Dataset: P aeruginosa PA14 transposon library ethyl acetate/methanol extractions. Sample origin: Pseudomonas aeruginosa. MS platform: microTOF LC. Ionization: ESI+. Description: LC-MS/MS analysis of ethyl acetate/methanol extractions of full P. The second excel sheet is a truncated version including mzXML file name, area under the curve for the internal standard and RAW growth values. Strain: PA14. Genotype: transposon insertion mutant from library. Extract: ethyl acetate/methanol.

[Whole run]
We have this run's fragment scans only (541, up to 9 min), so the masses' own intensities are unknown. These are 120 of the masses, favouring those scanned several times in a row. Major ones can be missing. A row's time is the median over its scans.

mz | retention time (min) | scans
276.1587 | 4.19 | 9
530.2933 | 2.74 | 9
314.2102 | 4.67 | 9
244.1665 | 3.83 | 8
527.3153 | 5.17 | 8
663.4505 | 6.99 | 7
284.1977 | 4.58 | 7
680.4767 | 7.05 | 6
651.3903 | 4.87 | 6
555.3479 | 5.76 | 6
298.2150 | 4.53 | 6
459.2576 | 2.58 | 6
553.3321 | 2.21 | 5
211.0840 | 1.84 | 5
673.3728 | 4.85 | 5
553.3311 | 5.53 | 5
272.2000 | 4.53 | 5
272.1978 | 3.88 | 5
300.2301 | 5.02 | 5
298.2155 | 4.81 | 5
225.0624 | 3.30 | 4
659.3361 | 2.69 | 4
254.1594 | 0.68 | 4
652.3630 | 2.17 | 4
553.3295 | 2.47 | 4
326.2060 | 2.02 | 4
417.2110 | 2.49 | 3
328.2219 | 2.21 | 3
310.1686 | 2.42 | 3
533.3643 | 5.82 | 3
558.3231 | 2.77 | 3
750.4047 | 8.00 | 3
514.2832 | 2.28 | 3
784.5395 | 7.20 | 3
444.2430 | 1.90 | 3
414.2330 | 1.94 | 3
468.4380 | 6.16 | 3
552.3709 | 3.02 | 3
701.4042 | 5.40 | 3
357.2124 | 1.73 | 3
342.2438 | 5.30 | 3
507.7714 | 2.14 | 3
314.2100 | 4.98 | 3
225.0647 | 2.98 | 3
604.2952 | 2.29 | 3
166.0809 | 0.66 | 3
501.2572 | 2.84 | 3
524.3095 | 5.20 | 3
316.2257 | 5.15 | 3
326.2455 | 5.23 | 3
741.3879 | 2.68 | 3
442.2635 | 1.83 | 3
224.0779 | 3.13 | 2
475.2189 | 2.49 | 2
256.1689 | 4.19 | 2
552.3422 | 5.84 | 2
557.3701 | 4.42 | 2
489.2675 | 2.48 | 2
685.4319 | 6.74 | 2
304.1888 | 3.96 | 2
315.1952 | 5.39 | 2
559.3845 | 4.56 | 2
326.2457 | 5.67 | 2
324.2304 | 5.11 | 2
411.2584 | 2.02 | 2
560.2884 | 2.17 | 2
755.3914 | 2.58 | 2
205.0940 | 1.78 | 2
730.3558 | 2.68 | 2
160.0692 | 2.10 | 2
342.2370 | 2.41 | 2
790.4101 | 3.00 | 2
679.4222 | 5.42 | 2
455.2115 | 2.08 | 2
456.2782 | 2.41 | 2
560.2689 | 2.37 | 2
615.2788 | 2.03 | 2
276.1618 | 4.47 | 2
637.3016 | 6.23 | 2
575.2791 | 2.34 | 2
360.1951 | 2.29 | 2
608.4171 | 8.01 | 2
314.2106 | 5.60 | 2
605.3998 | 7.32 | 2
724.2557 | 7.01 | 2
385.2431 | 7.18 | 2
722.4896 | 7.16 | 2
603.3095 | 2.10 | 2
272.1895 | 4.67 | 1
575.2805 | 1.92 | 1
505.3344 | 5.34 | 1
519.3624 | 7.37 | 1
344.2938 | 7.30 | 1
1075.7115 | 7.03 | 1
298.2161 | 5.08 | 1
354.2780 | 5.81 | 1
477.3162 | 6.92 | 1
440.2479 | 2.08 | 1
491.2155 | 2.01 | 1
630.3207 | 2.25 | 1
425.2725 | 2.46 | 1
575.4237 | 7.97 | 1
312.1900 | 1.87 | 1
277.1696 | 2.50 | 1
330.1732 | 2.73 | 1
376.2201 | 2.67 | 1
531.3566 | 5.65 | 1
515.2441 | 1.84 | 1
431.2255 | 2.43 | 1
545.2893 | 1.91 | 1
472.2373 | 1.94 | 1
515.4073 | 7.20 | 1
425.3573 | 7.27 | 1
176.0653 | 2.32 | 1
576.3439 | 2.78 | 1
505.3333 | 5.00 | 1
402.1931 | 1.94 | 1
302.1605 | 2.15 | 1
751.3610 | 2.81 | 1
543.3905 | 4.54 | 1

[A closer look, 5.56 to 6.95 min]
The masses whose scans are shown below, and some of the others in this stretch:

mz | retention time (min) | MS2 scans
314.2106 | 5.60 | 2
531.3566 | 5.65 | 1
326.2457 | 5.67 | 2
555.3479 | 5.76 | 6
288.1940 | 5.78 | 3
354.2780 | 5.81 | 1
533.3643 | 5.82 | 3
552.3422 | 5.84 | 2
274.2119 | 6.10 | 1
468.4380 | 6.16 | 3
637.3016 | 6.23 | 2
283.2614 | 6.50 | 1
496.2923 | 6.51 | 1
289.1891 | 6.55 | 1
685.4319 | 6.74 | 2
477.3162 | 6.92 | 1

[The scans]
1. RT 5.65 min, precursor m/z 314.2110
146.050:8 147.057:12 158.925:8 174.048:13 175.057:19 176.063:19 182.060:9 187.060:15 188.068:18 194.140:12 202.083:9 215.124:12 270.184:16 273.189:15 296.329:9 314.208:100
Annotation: Ion formula probably C20H28NO2+. This scan alone may not settle the call. Much of the strong signal is not assigned to this ion.

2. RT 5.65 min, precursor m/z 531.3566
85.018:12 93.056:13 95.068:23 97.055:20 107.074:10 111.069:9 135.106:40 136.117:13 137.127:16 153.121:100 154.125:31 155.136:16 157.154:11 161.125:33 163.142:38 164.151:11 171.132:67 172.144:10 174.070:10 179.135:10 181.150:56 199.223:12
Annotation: The ion is C28H51O9+. This scan alone may not settle the call. Much of the strong signal is not assigned to this ion.

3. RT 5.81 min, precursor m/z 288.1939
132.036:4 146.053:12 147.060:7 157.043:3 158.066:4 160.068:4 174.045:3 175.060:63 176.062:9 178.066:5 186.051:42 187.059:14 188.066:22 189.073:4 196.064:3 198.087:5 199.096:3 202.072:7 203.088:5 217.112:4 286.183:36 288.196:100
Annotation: Ion formula probably C18H26NO2+. This scan alone may not settle the call. Much of the strong signal is not assigned to this ion.

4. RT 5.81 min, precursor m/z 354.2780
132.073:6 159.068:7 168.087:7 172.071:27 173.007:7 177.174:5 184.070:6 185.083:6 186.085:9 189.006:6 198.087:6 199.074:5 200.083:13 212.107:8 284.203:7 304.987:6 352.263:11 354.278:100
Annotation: Ion formula probably C24H36NO+. This scan alone may not settle the call.

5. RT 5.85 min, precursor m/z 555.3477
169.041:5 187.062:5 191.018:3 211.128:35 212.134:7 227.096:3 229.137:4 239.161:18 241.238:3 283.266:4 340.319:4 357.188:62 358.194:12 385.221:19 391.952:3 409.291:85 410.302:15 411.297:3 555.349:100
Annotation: Tentatively CCCCCCCCCC(CC(=O)O)OC(=O)CC(CCCCCCC)OC1OC(C)C(O)C(O)C1O or a related isomer (C28H52O9, [M+Na]+). (p = 0.52). Class: Fatty Acyls.
Candidates for C28H52O9 [M+Na]+, with the chance of each:
  CCCCCCCCCC(CC(=O)O)OC(=O)CC(CCCCCCC)OC1OC(C)C(O)C(O)C1O: 40%
  CCCCCCCCCC(CC(=O)OC(CCCCCCC)CC(=O)O)OC1OC(C)C(O)C(O)C1O: 15%
  something else: 45%
Peak assignments:
  m/z 187.062 C8H11O5+
  m/z 211.128 C10H20NaO3+
  m/z 239.161 C12H24NaO3+
  m/z 283.266 C18H35O2+
  m/z 409.291 C22H42NaO5+
  m/z 555.349 C28H52NaO9+ precursor

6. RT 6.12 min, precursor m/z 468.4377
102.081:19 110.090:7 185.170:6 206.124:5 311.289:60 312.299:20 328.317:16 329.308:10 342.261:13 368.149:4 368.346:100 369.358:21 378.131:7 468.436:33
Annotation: Ion formula probably C29H58NO3+. This scan alone may not settle the call. (p = 0.69).
Peak assignments:
  m/z 328.317 C20H42NO2+
  m/z 329.308 C20H41O3+
  m/z 468.436 C29H58NO3+ precursor

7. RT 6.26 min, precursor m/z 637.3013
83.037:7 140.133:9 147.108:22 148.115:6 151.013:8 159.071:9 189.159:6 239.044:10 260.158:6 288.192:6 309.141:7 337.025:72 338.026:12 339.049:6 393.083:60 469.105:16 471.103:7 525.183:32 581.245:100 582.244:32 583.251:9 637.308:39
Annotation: Ion formula probably C23H46N6NaO13+. (p = 0.68).
Candidates for C23H46N6O13 [M+Na]+, with the chance of each:
  Neomycin, NCC1OC(OC2C(CO)OC(OC3C(O)C(N)CC(N)C3OC3OC(CN)C(O)C(O)C3N)C2O)C(N)C(O)C1O: 26%
  something else: 74%
Peak assignments:
  m/z 189.159 C9H21N2O2+
  m/z 581.245 C19H38N6NaO13+ (C4H8 lost)
  m/z 637.308 C23H46N6NaO13+ precursor

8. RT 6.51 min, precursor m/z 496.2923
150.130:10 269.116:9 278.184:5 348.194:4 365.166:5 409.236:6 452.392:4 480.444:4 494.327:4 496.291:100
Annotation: Ion formula probably C28H44NNaO3P+. This ion alone may not settle the call.

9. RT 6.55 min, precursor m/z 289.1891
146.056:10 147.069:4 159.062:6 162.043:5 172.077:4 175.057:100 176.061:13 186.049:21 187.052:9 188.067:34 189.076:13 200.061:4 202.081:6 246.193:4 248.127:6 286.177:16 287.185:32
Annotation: Ion formula probably C17H25N2O2+. This scan alone may not settle the call. Much of the strong signal is not assigned to this ion.

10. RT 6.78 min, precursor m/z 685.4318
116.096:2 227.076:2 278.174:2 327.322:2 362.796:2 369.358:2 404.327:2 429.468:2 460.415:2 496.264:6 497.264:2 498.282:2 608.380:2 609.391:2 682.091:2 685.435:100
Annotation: Ion formula probably C42H63NaO4P+. This ion alone may not settle the call.

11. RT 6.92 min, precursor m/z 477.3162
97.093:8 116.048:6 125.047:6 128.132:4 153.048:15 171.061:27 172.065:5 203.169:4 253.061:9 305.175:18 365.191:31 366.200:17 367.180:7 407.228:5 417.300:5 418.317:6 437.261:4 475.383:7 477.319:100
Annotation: C26H46NaO6+; most likely C26H46O6 as [M+Na]+. No structure assigned. This scan alone may not settle the call. (p = 0.74).
Peak assignments:
  m/z 171.061 C6H12NaO4+
  m/z 305.175 C16H26NaO4+
  m/z 365.191 C18H30NaO6+
  m/z 477.319 C26H46NaO6+ precursor

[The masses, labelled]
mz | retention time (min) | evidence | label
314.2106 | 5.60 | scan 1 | tentatively C20H28NO2+ (the spectrum may be mixed)
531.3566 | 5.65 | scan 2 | probably C28H51O9+ (the spectrum may be mixed)
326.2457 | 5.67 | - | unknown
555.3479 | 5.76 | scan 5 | tentatively CCCCCCCCCC(CC(=O)O)OC(=O)CC(CCCCCCC)OC1OC(C)C(O)C(O)C1O or an isomer, C28H52O9 [M+Na]+
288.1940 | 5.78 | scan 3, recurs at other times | tentatively C18H26NO2+ (the spectrum may be mixed) (perhaps background, or a peak's tail)
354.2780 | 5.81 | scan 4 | tentatively C24H36NO+
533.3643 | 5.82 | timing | probably [M+H]+ of the molecule that gives 555.3479 (C28H52O9)
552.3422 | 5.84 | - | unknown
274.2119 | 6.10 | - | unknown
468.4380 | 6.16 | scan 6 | tentatively C29H58NO3+
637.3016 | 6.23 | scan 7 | tentatively C23H46N6NaO13+
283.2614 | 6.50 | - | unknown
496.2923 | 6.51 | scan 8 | tentatively C28H44NNaO3P+
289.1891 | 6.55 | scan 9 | tentatively C17H25N2O2+ (the spectrum may be mixed)
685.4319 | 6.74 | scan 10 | tentatively C42H63NaO4P+
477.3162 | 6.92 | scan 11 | probably C26H46O6 [M+Na]+

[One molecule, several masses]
- At 5.76 min, 2 masses probably come from one molecule, tentatively CCCCCCCCCC(CC(=O)O)OC(=O)CC(CCCCCCC)OC1OC(C)C(O)C(O)C1O or an isomer (C28H52O9): 555.3479 [M+Na]+ and 533.3643 [M+H]+.